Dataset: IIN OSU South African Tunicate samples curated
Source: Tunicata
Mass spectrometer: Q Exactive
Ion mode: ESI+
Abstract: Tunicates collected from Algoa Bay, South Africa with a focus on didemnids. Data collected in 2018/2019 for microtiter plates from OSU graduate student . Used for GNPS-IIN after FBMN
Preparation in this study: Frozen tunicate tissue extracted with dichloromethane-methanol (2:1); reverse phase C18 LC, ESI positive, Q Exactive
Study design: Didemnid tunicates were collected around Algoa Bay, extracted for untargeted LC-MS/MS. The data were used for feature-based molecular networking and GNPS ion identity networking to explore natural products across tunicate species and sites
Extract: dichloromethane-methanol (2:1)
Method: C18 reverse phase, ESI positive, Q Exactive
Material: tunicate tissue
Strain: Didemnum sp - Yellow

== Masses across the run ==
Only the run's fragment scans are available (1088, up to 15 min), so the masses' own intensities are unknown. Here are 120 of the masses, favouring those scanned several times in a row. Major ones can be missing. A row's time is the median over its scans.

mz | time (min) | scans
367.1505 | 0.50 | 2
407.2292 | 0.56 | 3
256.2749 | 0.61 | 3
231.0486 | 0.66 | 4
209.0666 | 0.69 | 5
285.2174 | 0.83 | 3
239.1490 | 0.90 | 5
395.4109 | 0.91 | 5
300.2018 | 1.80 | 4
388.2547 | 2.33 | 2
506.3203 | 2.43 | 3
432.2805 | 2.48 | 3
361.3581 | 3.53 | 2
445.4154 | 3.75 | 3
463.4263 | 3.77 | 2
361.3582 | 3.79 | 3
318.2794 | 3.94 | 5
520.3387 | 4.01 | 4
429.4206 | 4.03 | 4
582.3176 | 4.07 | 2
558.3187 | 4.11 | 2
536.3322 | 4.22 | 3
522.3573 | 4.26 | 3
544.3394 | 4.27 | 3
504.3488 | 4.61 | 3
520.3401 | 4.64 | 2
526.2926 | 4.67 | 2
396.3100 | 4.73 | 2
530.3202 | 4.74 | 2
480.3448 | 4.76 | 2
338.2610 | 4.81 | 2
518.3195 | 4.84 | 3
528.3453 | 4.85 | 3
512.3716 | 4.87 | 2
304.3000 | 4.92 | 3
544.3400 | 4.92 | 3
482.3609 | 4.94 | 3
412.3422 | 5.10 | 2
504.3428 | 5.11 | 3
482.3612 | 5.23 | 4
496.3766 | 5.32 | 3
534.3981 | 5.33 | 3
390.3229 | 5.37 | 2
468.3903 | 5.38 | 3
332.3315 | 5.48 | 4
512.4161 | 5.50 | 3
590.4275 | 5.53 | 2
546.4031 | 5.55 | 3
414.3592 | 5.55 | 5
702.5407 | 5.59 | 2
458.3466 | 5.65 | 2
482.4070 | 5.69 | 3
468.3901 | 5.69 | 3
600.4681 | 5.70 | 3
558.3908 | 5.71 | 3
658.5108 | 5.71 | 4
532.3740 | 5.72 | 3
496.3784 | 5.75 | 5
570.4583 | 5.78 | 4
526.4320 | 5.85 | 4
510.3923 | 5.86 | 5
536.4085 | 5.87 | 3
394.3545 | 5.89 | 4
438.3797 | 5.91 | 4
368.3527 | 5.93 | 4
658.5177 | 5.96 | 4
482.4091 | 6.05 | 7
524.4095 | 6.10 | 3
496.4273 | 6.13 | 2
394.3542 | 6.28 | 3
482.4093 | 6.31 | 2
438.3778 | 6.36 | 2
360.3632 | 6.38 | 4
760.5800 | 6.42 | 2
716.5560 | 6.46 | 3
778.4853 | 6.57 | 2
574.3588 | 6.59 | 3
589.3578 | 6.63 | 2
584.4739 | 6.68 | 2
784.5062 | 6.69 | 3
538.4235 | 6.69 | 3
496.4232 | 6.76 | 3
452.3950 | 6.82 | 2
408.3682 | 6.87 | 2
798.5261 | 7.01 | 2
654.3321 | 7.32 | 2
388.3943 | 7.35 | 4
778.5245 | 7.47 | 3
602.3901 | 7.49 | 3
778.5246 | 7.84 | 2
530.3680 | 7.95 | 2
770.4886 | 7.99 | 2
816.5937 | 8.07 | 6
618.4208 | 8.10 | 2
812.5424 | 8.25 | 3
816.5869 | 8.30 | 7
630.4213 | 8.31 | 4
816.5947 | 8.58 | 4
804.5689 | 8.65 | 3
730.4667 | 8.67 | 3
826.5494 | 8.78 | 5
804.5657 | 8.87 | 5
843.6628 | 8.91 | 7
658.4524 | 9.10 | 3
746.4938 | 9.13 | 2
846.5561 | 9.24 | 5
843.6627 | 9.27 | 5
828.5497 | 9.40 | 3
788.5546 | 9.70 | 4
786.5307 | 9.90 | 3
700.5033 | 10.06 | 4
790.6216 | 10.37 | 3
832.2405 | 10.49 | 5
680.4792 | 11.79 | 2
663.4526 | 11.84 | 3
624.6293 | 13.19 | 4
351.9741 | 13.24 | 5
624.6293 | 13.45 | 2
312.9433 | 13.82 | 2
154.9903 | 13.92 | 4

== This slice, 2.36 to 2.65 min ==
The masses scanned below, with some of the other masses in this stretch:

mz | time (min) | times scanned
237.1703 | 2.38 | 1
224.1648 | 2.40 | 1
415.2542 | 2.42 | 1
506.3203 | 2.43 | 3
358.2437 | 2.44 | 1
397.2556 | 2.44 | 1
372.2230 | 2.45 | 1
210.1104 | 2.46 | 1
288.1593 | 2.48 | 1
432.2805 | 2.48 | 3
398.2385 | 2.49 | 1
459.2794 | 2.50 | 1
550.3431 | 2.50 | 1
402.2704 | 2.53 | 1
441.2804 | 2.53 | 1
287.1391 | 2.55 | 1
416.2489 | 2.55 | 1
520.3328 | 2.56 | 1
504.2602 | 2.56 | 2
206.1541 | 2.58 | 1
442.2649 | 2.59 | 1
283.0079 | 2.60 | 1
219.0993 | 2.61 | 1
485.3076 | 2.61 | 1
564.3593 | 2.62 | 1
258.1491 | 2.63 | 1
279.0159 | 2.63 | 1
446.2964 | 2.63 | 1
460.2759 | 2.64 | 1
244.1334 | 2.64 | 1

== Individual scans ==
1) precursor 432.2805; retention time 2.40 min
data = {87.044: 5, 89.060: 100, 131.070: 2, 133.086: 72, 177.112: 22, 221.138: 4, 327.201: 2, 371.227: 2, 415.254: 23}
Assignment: [M+NH4]+ of C18H38O10, probably Nonaethylene glycol, OCCOCCOCCOCCOCCOCCOCCOCCOCCO. Confidence 0.88. Class: Organooxygen compounds.
Peak assignments:
- 415.254 C18H39O10+ (loss of NH3)
- 177.112 C8H17O4+
- 133.086 C6H13O3+
- 89.060 C4H9O2+
- 87.044 C4H7O2+
Structure candidates for C18H38O10 [M+NH4]+, most likely first:
- Nonaethylene glycol, OCCOCCOCCOCCOCCOCCOCCOCCOCCO, p=0.88
- not listed, p=0.12

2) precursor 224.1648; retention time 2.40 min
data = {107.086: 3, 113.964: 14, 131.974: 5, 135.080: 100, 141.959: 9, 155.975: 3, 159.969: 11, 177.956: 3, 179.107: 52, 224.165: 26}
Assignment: Composition C13H22NO2+; not identified further. Confidence 0.99.
Peak assignments:
- 224.165 C13H22NO2+ precursor
- 179.107 C11H15O2+ (loss of C2H7N)
- 135.080 C9H11O+ (loss of C4H11NO)

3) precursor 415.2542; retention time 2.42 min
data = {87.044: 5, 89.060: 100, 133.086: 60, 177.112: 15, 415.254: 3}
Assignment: Comes out with scan 1, and together they fit one molecule, C18H38O10, as [M+NH4]+ there and [M+H]+ here. Level 3: C18H38O10 | [M+H]+ | Nonaethylene glycol or isomer | OCCOCCOCCOCCOCCOCCOCCOCCOCCO.
Peak assignments:
- 415.254 C18H39O10+ precursor
- 177.112 C8H17O4+
- 133.086 C6H13O3+
- 89.060 C4H9O2+
- 87.044 C4H7O2+

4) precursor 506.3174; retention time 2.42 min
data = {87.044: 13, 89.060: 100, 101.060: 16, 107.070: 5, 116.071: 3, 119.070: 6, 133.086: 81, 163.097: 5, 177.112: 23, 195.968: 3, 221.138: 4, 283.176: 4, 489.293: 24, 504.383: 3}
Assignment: Ion C21H48NO12+, likely [M+NH4]+ of C21H44O12; structure open. Confidence 0.97.
Peak assignments:
- 489.293 C21H45O12+ (loss of NH3)
- 283.176 C12H27O7+
- 177.112 C8H17O4+
- 163.097 C7H15O4+
- 133.086 C6H13O3+
- 119.070 C5H11O3+
- 107.070 C4H11O3+
- 101.060 C5H9O2+
- 89.060 C4H9O2+
- 87.044 C4H7O2+
Structure candidates for C21H44O12 [M+NH4]+, most likely first:
- OCCOCCOCCOCCOCCOCC(O)COCCOCCOCCOCCO (in silico), p=0.06
- OCCOCCOCCOCCOCCOCCOCC(O)COCCOCCOCCO (in silico), p=0.06
- not listed, p=0.88

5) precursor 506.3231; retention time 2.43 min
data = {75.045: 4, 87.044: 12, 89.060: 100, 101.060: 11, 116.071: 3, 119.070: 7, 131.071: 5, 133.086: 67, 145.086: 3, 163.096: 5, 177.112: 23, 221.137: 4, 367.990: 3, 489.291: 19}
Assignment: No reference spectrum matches. Tentative formulas, best first: C27H44N3O6+ 0.28; C25H49NO7P+ 0.15. Fragments with one fitting formula: 133.086 C6H13O3+, 131.071 C6H11O3+, 119.070 C5H11O3+, 101.060 C5H9O2+, 89.060 C4H9O2+, 87.044 C4H7O2+. Often a marker: 133.086 (polyethylene glycol unit), 89.060 (polyethylene glycol unit); isomers are possible.

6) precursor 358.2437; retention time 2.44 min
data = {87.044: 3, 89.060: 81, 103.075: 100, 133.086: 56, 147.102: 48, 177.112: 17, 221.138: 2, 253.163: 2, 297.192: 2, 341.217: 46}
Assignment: [M+NH4]+ of C15H32O8, probably COCCOCCOCCOCCOCCOCCOCCO. Confidence 0.76.
Peak assignments:
- 341.217 C15H33O8+ (loss of NH3)
- 177.112 C8H17O4+
- 147.102 C7H15O3+
- 133.086 C6H13O3+
- 103.075 C5H11O2+
- 89.060 C4H9O2+
Structure candidates for C15H32O8 [M+NH4]+, most likely first:
- COCCOCCOCCOCCOCCOCCOCCO, p=0.76
- not listed, p=0.24

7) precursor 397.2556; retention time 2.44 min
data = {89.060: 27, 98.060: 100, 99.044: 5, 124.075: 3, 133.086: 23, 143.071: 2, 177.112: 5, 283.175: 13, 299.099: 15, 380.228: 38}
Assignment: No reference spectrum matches. Tentative formulas, best first: C17H37N2O8+ 0.30. Neutral losses: NH3 to 380.228. Fragments with one fitting formula: 133.086 C6H13O3+, 98.060 C5H8NO+, 89.060 C4H9O2+. Often a marker: 133.086 (polyethylene glycol unit), 89.060 (polyethylene glycol unit); isomers are possible.

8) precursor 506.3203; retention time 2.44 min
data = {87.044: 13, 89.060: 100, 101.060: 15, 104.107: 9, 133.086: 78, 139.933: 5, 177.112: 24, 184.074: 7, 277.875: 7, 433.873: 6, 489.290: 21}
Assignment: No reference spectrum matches. Formula: undetermined. Fragments with one fitting formula: 104.107 C5H14NO+, 101.060 C5H9O2+, 89.060 C4H9O2+, 87.044 C4H7O2+. Often a marker: 89.060 (polyethylene glycol unit); isomers are possible.

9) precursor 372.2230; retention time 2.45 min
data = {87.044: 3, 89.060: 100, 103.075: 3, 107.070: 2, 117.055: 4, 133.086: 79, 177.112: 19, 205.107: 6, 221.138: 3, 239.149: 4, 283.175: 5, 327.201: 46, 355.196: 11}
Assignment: Ion C15H34NO9+, likely [M+NH4]+ of C15H30O9; structure open. Confidence 0.97. Class: Carboxylic acids and derivatives.
Peak assignments:
- 355.196 C15H31O9+ (loss of NH3)
- 327.201 C14H31O8+ (loss of CH3NO)
- 283.175 C12H27O7+ (loss of C3H7NO2)
- 177.112 C8H17O4+
- 133.086 C6H13O3+
- 117.055 C5H9O3+
- 89.060 C4H9O2+
Structure candidates for C15H30O9 [M+NH4]+, most likely first:
- O=C(O)CCOCCOCCOCCOCCOCCOCCO, p=0.43
- COC(=O)COCCOCCOCCOCCOCCOCCO, p=0.09
- not listed, p=0.48

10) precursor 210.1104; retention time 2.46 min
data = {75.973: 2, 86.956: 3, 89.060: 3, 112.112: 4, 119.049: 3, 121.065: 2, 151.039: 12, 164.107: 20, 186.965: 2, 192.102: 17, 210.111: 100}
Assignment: Composition C9H17NNaO3+; not identified further. This ion alone may not settle the call.

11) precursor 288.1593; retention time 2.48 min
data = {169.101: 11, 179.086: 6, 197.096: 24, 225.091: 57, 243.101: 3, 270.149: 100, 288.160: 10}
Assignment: Best ion formula, uncertain: C17H22NO3+. Confidence 0.80.
Peak assignments:
- 288.160 C17H22NO3+ precursor
- 270.149 C17H20NO2+ (loss of H2O)
- 225.091 C15H13O2+
- 197.096 C14H13O+ (loss of C3H9NO2)
- 179.086 C14H11+
- 169.101 C13H13+
Structure candidates for C17H21NO3 [M+H]+, most likely first:
- galanthamine, COc1ccc2c3c1OC1CC(O)C=CC31CCN(C)C2, p=0.12
- not listed, p=0.88

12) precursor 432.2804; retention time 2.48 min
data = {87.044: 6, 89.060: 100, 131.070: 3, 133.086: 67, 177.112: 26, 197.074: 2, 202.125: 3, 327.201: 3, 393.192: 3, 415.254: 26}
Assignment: [M+NH4]+ of C18H38O10, probably Nonaethylene glycol, OCCOCCOCCOCCOCCOCCOCCOCCOCCO. Confidence 0.88. Class: Organooxygen compounds.
Peak assignments:
- 415.254 C18H39O10+ (loss of NH3)
- 177.112 C8H17O4+
- 133.086 C6H13O3+
- 89.060 C4H9O2+
- 87.044 C4H7O2+
Structure candidates for C18H38O10 [M+NH4]+, most likely first:
- Nonaethylene glycol, OCCOCCOCCOCCOCCOCCOCCOCCOCCO, p=0.88
- not listed, p=0.12

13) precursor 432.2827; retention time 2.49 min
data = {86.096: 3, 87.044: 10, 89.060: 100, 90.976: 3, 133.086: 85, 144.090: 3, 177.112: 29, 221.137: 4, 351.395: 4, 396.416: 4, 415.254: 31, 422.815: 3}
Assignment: [M+NH4]+ of C18H38O10, probably Nonaethylene glycol, OCCOCCOCCOCCOCCOCCOCCOCCOCCO. Confidence 0.87.
Peak assignments:
- 415.254 C18H39O10+ (loss of NH3)
- 177.112 C8H17O4+
- 133.086 C6H13O3+
- 89.060 C4H9O2+
- 87.044 C4H7O2+
Structure candidates for C18H38O10 [M+NH4]+, most likely first:
- Nonaethylene glycol, OCCOCCOCCOCCOCCOCCOCCOCCOCCO, p=0.87
- not listed, p=0.13

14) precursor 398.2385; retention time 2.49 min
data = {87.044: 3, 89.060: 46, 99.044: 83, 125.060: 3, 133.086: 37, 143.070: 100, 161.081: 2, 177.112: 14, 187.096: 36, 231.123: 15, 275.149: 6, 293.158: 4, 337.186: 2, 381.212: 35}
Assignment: Ion C17H36NO9+, likely [M+NH4]+ of C17H32O9; structure open. Confidence 0.99.
Peak assignments:
- 381.212 C17H33O9+ (loss of NH3)
- 293.158 C13H25O7+
- 187.096 C9H15O4+
- 177.112 C8H17O4+
- 143.070 C7H11O3+
- 133.086 C6H13O3+
- 99.044 C5H7O2+
- 89.060 C4H9O2+
Structure candidates for C17H32O9 [M+NH4]+, most likely first:
- C=CC(=O)OCCOCCOCCOCCOCCOCCOCCO, p=0.18
- not listed, p=0.82

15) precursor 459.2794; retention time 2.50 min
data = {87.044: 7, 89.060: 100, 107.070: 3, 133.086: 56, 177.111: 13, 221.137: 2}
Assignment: decaethylene glycol, OCCOCCOCCOCCOCCOCCOCCOCCOCCOCCO; C20H42O11, [M+H]+. No standard was run. Confidence 0.92.
Peak assignments:
- 177.111 C8H17O4+
- 133.086 C6H13O3+
- 89.060 C4H9O2+
- 87.044 C4H7O2+
Structure candidates for C20H42O11 [M+H]+, most likely first:
- decaethylene glycol, OCCOCCOCCOCCOCCOCCOCCOCCOCCOCCO, p=0.92
- not listed, p=0.08

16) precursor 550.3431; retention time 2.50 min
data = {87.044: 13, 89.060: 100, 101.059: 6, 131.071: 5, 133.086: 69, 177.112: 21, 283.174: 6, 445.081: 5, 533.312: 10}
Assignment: [M+NH4]+ of C23H48O13; a weak lead is OCCOCCOCCOCC(COCCOCCO)(COCCOCCO)COCCOCCO or something close to it. Confidence 0.51.
Peak assignments:
- 177.112 C8H17O4+
- 133.086 C6H13O3+
- 131.071 C6H11O3+
- 101.059 C5H9O2+
- 89.060 C4H9O2+
- 87.044 C4H7O2+

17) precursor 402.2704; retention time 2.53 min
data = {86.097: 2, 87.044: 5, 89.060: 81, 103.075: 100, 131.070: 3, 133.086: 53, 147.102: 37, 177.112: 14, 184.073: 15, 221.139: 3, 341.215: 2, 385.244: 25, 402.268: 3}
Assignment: [M+NH4]+ of C17H36O9, probably COCCOCCOCCOCCOCCOCCOCCOCCO. Confidence 0.76.
Peak assignments:
- 402.268 C17H40NO9+ precursor
- 385.244 C17H37O9+ (loss of NH3)
- 177.112 C8H17O4+
- 147.102 C7H15O3+
- 133.086 C6H13O3+
- 103.075 C5H11O2+
- 89.060 C4H9O2+
- 87.044 C4H7O2+
Structure candidates for C17H36O9 [M+NH4]+, most likely first:
- COCCOCCOCCOCCOCCOCCOCCOCCO, p=0.76
- not listed, p=0.24

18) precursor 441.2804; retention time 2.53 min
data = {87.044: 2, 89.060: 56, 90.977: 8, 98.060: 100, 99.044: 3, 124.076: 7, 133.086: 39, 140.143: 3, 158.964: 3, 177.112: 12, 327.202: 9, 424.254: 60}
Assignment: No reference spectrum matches. Tentative formulas, best first: C19H41N2O9+ 0.65. If C19H41N2O9+: fragment formulas: 424.254 C19H38NO9+, 327.202 C14H31O8+, 177.112 C8H17O4+, 133.086 C6H13O3+, 124.076 C7H10NO+, 98.060 C5H8NO+, 89.060 C4H9O2+. Neutral losses: NH3 to 424.254.

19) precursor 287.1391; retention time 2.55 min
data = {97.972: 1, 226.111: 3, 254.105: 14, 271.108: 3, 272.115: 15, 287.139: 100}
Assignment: Ion C16H19N2O3+, likely [M+H]+ of C16H18N2O3; structure open. Confidence 0.90.
Peak assignments:
- 287.139 C16H19N2O3+ precursor
- 272.115 C15H16N2O3+•
- 271.108 C15H15N2O3+ (loss of CH4)
- 254.105 C15H14N2O2+•
- 226.111 C14H14N2O+•
Structure candidates for C16H18N2O3 [M+H]+, most likely first:
- COc1ccc(-c2nn(C)c3c2C(=O)CCC3)cc1OC, p=0.43
- not listed, p=0.57

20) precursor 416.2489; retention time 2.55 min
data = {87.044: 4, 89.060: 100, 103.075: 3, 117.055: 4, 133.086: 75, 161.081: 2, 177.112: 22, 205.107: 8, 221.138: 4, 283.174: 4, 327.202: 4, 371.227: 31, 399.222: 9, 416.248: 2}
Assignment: Ion C17H38NO10+, likely [M+NH4]+ of C17H34O10; structure open. Confidence 0.93.
Peak assignments:
- 416.248 C17H38NO10+ precursor
- 399.222 C17H35O10+ (loss of NH3)
- 371.227 C16H35O9+ (loss of CH3NO)
- 283.174 C12H27O7+
- 205.107 C9H17O5+
- 177.112 C8H17O4+
- 133.086 C6H13O3+
- 89.060 C4H9O2+
Structure candidates for C17H34O10 [M+NH4]+, most likely first:
- O=COCCOCCOCCOCCOCCOCCOCCOCCO (in silico), p=0.20
- not listed, p=0.80

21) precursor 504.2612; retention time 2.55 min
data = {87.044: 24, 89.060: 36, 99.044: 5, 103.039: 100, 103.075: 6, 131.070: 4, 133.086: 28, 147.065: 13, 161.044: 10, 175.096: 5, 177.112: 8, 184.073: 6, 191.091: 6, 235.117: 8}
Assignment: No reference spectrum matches. Tentative formulas, best first: C27H38NO8+ 0.28; C24H42NO8S+ 0.18. Fragments with one fitting formula: 133.086 C6H13O3+, 103.075 C5H11O2+, 103.039 C4H7O3+, 99.044 C5H7O2+, 89.060 C4H9O2+, 87.044 C4H7O2+. Often a marker: 133.086 (polyethylene glycol unit), 89.060 (polyethylene glycol unit); isomers are possible.

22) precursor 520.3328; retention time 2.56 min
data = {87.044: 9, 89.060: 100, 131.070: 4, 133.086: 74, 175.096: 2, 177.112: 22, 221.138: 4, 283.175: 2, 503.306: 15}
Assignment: [M+NH4]+ of undecaethylene glycol (C22H46O12); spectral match. OCCOCCOCCOCCOCCOCCOCCOCCOCCOCCOCCO.
Peak assignments:
- 503.306 C22H47O12+ (loss of NH3)
- 221.138 C10H21O5+
- 177.112 C8H17O4+
- 175.096 C8H15O4+
- 133.086 C6H13O3+
- 131.070 C6H11O3+
- 89.060 C4H9O2+
- 87.044 C4H7O2+

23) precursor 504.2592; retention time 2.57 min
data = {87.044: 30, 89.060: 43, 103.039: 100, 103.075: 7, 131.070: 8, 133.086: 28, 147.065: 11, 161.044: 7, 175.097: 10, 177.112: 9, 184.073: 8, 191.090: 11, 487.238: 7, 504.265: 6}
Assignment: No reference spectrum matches. Tentative formulas, best first: C27H38NO8+ 0.74. If C27H38NO8+: fragments: 191.090 C8H15O5+, 175.097 C8H15O4+, 161.044 C6H9O5+, 147.065 C6H11O4+, 131.070 C6H11O3+, 103.075 C5H11O2+, 103.039 C4H7O3+, 87.044 C4H7O2+.

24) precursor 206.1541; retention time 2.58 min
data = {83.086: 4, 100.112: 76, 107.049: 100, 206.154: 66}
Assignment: Ion C13H20NO+, likely [M+H]+ of C13H19NO; structure open. Confidence 0.98.
Peak assignments:
- 206.154 C13H20NO+ precursor
- 107.049 C7H7O+ (loss of C6H13N)
- 100.112 C6H14N+
Structure candidates for C13H19NO [M+H]+, most likely first:
- 2-[(cyclohexylamino)methyl]phenol, Oc1ccccc1CNC1CCCCC1, p=0.46
- not listed, p=0.54

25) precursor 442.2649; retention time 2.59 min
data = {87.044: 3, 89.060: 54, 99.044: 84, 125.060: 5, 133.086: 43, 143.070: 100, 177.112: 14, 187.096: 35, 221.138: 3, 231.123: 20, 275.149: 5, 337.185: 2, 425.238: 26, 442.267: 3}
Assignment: Ion C19H40NO10+, likely [M+NH4]+ of C19H36O10; structure open. Confidence 0.99.
Peak assignments:
- 442.267 C19H40NO10+ precursor
- 425.238 C19H37O10+ (loss of NH3)
- 231.123 C11H19O5+
- 187.096 C9H15O4+
- 177.112 C8H17O4+
- 143.070 C7H11O3+
- 133.086 C6H13O3+
- 125.060 C7H9O2+
- 99.044 C5H7O2+
- 89.060 C4H9O2+

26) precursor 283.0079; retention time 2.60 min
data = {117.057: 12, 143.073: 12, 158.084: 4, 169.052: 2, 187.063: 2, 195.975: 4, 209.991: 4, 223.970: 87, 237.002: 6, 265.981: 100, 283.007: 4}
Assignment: [M+H]+ of C11H11BrN2O2; a weak lead is 5-Bromo-tryptophan, NC(Cc1c[nH]c2ccc(Br)cc12)C(=O)O or something close to it. Confidence 0.51.
Peak assignments:
- 283.007 C11H12BrN2O2+ precursor
- 265.981 C11H9BrNO2+ (loss of NH3)
- 237.002 C10H10BrN2+ (loss of CH2O2)
- 223.970 C9H7BrNO+ (loss of C2H5NO)
- 143.073 C10H9N+•
- 117.057 C8H7N+•
Structure candidates for C11H11BrN2O2 [M+H]+, most likely first:
- 5-Bromo-tryptophan, NC(Cc1c[nH]c2ccc(Br)cc12)C(=O)O, p=0.22
- 2-amino-3-(6-bromo-1H-indol-3-yl)propanoic acid, NC(Cc1c[nH]c2cc(Br)ccc12)C(=O)O, p=0.18
- not listed, p=0.60

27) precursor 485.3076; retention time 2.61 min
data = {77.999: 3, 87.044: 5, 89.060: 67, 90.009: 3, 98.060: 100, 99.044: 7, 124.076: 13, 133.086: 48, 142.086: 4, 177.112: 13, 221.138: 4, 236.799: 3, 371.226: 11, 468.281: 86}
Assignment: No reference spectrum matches. Tentative formulas, best first: C21H45N2O10+ 0.65. If C21H45N2O10+: assigned ions: 468.281 C21H42NO10+, 371.226 C16H35O9+, 177.112 C8H17O4+, 133.086 C6H13O3+, 124.076 C7H10NO+, 99.044 C5H7O2+, 98.060 C5H8NO+, 89.060 C4H9O2+, 87.044 C4H7O2+. Neutral losses: NH3 to 468.281.

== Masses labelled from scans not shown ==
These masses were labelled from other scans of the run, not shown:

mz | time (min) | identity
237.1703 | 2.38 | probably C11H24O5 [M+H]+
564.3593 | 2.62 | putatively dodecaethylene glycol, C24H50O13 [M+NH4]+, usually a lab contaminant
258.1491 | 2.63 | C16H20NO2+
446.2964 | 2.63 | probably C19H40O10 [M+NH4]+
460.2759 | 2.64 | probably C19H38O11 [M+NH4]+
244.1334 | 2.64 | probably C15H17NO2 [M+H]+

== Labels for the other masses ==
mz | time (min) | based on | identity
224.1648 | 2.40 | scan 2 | C13H22NO2+
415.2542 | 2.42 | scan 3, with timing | probably [M+H]+ of the molecule that gives 432.2805 (likely Nonaethylene glycol), usually a lab contaminant
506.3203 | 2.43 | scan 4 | probably C21H44O12 [M+NH4]+
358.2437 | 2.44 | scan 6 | likely COCCOCCOCCOCCOCCOCCOCCO, C15H32O8 [M+NH4]+, usually a lab contaminant
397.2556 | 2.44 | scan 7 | unknown
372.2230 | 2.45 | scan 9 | probably C15H30O9 [M+NH4]+
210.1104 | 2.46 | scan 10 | probably C9H17NNaO3+
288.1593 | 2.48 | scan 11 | tentatively C17H22NO3+
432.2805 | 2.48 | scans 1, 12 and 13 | likely Nonaethylene glycol, C18H38O10 [M+NH4]+, usually a lab contaminant
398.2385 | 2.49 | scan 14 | probably C17H32O9 [M+NH4]+, in a PEG-type series, so probably a contaminant
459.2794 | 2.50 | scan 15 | decaethylene glycol, C20H42O11 [M+H]+, usually a lab contaminant
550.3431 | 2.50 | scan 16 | tentatively OCCOCCOCCOCC(COCCOCCO)(COCCOCCO)COCCOCCO or an isomer, C23H48O13 [M+NH4]+, usually a lab contaminant
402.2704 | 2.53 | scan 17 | likely COCCOCCOCCOCCOCCOCCOCCOCCO, C17H36O9 [M+NH4]+, usually a lab contaminant
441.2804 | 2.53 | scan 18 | unknown
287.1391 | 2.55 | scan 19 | probably C16H18N2O3 [M+H]+
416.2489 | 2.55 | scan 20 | probably C17H34O10 [M+NH4]+
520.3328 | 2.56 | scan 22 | putatively undecaethylene glycol, C22H46O12 [M+NH4]+, usually a lab contaminant
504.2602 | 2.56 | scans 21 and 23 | unknown
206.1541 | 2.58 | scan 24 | probably C13H19NO [M+H]+
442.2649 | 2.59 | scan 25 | probably C19H36O10 [M+NH4]+, in a PEG-type series, so probably a contaminant
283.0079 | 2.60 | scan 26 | tentatively 5-Bromo-tryptophan or an isomer, C11H11BrN2O2 [M+H]+
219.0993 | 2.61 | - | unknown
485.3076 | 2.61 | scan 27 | unknown
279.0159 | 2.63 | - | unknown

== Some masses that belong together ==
- At 2.48 min, 2 masses probably come from one molecule, likely Nonaethylene glycol (C18H38O10), usually a lab contaminant: 432.2805 [M+NH4]+ and 415.2542 [M+H]+.